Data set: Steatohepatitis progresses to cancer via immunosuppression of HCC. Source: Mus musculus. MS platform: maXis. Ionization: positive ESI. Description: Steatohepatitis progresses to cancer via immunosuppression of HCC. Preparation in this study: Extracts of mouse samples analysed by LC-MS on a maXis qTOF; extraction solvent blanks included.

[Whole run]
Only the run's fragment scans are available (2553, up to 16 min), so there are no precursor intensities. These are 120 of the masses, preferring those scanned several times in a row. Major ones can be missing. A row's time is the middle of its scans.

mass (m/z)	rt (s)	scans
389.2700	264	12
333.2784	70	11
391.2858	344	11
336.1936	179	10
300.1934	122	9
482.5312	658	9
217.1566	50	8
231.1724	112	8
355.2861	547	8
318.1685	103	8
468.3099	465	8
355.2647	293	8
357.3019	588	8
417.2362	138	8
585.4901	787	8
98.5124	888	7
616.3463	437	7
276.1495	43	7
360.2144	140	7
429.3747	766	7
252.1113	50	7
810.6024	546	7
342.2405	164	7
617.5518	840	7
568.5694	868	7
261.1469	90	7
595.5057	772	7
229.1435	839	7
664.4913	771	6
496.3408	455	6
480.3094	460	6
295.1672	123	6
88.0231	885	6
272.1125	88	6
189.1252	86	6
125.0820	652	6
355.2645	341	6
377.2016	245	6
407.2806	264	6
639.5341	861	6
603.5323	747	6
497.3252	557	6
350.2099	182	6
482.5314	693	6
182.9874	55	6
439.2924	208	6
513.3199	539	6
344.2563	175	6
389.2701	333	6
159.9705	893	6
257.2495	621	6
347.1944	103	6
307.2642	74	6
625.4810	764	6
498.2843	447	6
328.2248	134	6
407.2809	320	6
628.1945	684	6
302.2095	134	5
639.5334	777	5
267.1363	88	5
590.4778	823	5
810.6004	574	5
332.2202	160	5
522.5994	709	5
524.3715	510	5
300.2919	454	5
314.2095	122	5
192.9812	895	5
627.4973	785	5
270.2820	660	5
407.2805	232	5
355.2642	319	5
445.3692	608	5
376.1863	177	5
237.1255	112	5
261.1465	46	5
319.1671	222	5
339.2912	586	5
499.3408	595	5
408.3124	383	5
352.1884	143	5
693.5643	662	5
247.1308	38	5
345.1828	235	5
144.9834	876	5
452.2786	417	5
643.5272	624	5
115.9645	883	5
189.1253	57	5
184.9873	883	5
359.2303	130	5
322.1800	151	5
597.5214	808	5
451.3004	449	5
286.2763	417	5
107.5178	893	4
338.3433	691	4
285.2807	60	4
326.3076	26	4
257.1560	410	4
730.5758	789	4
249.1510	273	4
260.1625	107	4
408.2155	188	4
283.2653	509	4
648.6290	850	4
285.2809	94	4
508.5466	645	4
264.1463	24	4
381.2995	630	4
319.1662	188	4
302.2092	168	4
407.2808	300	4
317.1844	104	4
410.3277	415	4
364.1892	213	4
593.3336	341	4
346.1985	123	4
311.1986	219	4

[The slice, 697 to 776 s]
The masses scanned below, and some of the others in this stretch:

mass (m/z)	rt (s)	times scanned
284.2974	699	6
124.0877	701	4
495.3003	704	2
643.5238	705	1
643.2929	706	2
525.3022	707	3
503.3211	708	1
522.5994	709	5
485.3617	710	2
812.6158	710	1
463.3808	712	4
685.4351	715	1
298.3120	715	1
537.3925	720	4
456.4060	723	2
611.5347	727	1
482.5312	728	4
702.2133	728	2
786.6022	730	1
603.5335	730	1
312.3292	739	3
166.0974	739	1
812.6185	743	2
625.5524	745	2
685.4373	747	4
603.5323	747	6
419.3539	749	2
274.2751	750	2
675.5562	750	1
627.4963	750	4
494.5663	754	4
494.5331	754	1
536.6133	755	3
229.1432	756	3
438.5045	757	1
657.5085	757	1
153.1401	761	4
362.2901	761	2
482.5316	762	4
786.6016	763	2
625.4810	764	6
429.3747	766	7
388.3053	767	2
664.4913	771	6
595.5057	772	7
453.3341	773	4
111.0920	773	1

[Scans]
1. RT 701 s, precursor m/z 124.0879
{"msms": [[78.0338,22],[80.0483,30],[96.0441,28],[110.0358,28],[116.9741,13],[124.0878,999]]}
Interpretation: C6H10N3+; most likely C6H9N3 as [M+H]+. No structure assigned.

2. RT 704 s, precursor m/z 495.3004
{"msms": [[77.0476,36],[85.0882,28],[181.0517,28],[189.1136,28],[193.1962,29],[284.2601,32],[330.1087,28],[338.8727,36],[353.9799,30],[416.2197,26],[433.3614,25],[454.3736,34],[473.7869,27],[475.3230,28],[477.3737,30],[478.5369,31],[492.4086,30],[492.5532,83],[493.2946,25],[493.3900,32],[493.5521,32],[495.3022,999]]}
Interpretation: Ion formula probably C29H45NaO3P+. This ion alone may not settle the call.

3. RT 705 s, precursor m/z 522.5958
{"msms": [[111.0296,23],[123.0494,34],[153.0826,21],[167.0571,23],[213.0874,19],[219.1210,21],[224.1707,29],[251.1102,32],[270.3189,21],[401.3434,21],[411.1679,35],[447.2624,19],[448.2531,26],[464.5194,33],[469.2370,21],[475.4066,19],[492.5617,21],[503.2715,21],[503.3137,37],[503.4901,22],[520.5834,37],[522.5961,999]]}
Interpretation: Ion formula probably C36H76N+. This scan alone may not settle the call.

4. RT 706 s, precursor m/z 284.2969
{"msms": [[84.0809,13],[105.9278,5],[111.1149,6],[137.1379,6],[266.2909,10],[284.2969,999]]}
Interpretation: Composition C18H38NO+; not identified further.

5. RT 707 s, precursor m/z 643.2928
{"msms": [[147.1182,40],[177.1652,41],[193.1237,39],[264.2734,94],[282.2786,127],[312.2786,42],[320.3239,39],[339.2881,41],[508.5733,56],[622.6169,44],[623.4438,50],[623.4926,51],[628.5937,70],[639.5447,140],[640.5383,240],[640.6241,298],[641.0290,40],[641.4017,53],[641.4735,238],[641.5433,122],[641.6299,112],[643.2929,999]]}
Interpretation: Composition C33H50NaO7P2+; not identified further. This ion alone may not settle the call.

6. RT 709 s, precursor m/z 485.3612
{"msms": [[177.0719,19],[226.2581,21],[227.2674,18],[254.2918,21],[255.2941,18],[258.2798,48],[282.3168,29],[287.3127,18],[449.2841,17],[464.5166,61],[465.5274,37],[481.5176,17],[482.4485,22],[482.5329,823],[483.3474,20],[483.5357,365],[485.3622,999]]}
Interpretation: Ion formula probably C29H50NaO4+. This ion alone may not settle the call. Some main peaks are unassigned, so the spectrum may be mixed.

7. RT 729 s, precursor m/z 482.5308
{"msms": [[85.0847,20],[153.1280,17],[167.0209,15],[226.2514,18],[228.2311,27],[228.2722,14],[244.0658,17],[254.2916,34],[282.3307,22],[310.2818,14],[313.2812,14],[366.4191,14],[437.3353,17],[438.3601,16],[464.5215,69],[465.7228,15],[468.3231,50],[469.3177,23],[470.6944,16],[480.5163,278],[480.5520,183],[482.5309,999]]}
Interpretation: Reads as inorganic or metal-containing ion. This scan alone may not settle the call.

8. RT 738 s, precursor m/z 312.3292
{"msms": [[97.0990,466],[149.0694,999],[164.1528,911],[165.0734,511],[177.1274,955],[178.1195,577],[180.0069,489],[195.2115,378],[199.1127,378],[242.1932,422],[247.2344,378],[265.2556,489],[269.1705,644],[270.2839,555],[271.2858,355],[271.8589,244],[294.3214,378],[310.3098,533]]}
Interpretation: Ion formula probably C20H42NO+. This scan alone may not settle the call.

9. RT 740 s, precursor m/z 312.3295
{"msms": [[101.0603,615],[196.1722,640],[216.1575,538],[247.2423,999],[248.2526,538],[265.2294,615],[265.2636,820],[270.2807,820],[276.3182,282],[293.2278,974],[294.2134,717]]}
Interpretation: Ion formula probably C20H42NO+. This scan alone may not settle the call.

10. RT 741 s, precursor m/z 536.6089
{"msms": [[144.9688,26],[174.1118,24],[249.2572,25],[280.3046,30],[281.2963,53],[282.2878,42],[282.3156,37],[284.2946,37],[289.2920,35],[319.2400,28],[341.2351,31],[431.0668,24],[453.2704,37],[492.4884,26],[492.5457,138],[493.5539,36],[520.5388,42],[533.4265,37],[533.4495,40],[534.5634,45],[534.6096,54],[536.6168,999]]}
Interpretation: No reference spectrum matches. No formula scored well.

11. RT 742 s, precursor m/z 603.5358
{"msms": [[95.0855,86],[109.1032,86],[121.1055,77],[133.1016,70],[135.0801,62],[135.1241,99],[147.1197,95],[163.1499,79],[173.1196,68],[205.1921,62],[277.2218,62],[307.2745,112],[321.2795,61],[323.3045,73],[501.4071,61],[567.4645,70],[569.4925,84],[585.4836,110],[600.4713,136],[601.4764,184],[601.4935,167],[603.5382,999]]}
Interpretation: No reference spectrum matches. No formula scored well. Fragments with one fitting formula: 163.1499 C12H19+, 109.1032 C8H13+.

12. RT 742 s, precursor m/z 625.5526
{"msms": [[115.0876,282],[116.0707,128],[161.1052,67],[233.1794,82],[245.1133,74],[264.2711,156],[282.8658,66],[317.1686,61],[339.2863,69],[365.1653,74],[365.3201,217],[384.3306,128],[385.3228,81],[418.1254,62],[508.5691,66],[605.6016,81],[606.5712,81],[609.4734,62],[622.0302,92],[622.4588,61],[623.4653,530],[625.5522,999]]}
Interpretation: Composition C37H73N2O5+; not identified further. This scan alone may not settle the call.

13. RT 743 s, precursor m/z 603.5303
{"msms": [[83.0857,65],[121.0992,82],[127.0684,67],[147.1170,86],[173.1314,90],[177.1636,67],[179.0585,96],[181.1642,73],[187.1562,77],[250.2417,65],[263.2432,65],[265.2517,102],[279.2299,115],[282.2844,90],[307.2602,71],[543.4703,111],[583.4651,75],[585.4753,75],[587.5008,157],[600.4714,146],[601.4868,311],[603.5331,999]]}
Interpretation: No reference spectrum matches. No formula scored well. Fragments with one fitting formula: 83.0857 C6H11+.

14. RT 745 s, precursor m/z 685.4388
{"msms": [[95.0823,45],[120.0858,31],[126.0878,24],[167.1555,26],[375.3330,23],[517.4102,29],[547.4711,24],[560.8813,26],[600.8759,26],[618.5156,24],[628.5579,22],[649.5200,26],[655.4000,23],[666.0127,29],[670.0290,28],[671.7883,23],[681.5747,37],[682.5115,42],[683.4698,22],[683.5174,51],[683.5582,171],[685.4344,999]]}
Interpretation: Ion formula probably C42H63NaO4P+. This ion alone may not settle the call.

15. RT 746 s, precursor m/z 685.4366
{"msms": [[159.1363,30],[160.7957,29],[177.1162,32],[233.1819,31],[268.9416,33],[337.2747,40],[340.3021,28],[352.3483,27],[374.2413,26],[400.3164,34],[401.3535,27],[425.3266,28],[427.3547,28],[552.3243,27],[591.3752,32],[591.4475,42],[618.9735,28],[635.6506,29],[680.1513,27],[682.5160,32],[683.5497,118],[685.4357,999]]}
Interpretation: Ion formula probably C42H63NaO4P+. This ion alone may not settle the call.

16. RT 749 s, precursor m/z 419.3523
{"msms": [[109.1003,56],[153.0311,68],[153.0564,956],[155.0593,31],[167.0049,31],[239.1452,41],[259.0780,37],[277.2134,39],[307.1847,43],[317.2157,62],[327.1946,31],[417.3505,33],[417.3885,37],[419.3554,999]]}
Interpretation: C27H47O3+; most likely C27H46O3 as [M+H]+. No structure assigned. This scan alone may not settle the call.
Structure candidates for C27H46O3 [M+H]+, most likely first: CCCCCCCCCCCCCCCCCCCCC1=CC(=O)C=C(OC)C1=O (in silico) (0.07); COc1c(O)cc(O)cc1CCC(C)CCCC(C)CCCC(C)CCC=C(C)C (0.03); none of these (0.90)
Assigned peaks: 419.3554: precursor; 153.0564: C8H9O3+; 109.1003: C8H13+

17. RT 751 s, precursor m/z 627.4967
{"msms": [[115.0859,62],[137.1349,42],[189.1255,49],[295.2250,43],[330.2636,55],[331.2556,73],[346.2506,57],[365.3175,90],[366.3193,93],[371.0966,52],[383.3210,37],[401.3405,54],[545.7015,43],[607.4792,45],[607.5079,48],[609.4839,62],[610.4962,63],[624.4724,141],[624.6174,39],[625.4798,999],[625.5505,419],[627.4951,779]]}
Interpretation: Ion formula probably C40H65O5+. What was isolated is the M+2 isotope of that ion.

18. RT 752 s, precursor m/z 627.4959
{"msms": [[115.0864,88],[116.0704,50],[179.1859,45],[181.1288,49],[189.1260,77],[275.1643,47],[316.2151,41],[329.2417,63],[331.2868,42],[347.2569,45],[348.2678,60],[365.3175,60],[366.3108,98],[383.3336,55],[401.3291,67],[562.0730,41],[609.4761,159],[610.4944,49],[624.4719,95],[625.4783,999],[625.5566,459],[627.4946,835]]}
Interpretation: Ion formula probably C40H65O5+. What was isolated is the M+2 isotope of that ion.

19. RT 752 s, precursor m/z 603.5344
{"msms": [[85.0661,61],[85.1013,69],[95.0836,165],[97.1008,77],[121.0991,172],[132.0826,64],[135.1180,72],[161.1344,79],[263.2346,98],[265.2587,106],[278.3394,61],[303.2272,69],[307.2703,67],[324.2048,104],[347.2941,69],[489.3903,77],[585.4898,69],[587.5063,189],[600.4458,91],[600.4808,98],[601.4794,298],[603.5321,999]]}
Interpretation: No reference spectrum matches. No formula scored well. Fragments with one fitting formula: 135.1180 C10H15+, 97.1008 C7H13+, 85.1013 C6H13+.

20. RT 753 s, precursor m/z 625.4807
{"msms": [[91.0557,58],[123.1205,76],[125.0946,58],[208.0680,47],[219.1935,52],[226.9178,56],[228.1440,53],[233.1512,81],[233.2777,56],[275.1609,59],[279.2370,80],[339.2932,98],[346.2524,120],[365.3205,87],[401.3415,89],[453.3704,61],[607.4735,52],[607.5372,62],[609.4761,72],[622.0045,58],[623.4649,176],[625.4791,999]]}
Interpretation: Ion formula probably C40H65O5+. This scan alone may not settle the call.

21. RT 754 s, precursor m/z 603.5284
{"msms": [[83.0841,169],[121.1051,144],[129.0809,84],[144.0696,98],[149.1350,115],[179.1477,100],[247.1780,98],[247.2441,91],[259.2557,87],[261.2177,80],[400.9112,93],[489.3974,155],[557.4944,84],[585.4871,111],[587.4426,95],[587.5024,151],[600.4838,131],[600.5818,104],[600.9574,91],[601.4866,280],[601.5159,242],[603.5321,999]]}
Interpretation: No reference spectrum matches. No formula scored well. Fragments with one fitting formula: 83.0841 C6H11+.

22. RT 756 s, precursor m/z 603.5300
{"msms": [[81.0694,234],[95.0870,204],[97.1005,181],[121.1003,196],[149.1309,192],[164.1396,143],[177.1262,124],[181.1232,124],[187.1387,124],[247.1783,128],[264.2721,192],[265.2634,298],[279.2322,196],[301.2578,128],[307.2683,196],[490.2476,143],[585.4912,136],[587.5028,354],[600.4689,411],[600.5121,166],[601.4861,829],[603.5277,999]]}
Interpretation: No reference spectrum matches. No formula scored well. Fragments with one fitting formula: 97.1005 C7H13+, 95.0870 C7H11+.

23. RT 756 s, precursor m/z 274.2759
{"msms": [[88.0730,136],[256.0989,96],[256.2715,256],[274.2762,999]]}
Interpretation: Ion formula probably C16H36NO2+.

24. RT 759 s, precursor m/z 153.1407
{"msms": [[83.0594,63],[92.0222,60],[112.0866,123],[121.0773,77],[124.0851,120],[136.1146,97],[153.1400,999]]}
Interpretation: Ion formula probably C9H17N2+. This scan alone may not settle the call.

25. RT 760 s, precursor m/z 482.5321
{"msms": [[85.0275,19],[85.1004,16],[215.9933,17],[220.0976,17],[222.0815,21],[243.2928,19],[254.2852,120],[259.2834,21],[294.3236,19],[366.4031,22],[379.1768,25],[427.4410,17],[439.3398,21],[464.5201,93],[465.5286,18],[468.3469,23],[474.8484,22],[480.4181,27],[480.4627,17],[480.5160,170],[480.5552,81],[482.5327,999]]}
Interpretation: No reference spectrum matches. Candidate ion formulas, none certain: C32H68NO+, score 0.51. Top candidate: [M+H]+ of C32H67NO. Assuming C32H68NO+: fragments: 464.5201 C32H66N+, 254.2852 C17H36N+, 85.1004 C6H13+. Losses from the precursor: H2O to 464.5201.

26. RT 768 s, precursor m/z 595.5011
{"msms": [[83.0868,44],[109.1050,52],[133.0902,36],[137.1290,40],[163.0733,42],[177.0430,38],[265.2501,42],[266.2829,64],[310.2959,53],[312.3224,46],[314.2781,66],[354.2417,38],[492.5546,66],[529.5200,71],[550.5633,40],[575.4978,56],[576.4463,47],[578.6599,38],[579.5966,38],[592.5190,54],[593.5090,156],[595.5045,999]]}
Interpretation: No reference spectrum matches. No formula scored well. Losses from the precursor: HF to 575.4978. Fragments with one fitting formula: 83.0868 C6H11+.

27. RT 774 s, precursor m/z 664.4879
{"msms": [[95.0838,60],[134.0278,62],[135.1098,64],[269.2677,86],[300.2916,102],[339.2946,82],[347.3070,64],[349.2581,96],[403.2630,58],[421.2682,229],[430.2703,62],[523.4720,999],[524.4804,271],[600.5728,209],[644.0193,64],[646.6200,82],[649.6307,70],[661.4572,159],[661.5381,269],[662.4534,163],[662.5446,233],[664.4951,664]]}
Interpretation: Probably PE 30:0, C35H70NO8P, as [M+H]+. This scan alone may not settle the call.
Assigned peaks: 664.4951: precursor; 523.4720: C33H63O4+; 403.2630: C21H40O5P+; 300.2916: C18H38NO2+

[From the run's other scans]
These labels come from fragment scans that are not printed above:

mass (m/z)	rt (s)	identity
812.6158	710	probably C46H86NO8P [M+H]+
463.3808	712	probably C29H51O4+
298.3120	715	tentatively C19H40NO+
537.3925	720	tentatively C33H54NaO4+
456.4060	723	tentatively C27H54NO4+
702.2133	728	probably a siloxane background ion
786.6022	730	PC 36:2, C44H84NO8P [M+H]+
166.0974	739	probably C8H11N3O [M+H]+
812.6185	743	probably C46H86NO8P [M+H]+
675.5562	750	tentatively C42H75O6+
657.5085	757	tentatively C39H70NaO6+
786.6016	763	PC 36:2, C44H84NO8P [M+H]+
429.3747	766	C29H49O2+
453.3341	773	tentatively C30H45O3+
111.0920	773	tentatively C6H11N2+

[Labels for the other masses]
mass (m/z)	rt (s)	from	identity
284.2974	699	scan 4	probably C18H38NO+
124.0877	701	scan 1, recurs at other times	probably C6H9N3 [M+H]+ (perhaps background, or a peak's tail)
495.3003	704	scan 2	tentatively C29H45NaO3P+
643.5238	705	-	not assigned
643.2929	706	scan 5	probably C33H50NaO7P2+
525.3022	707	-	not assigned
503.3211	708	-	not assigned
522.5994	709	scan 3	tentatively C36H76N+
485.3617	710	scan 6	tentatively C29H50NaO4+ (the spectrum may be mixed)
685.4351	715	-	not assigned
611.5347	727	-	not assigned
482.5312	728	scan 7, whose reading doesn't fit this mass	not assigned
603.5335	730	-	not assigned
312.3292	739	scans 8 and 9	tentatively C20H42NO+
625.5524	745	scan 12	probably C37H73N2O5+
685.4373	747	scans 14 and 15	tentatively C42H63NaO4P+
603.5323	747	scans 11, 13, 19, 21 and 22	not assigned
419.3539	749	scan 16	probably C27H46O3 [M+H]+
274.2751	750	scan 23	tentatively C16H36NO2+
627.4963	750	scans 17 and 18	perhaps an isotope peak of C40H65O5+
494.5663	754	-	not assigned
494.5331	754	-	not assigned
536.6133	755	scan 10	not assigned
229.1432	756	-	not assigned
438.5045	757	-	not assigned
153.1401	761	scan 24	tentatively C9H17N2+
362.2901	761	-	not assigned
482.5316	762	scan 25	not assigned
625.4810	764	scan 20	tentatively C40H65O5+
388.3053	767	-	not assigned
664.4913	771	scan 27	likely PE 30:0, C35H70NO8P [M+H]+
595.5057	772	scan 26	not assigned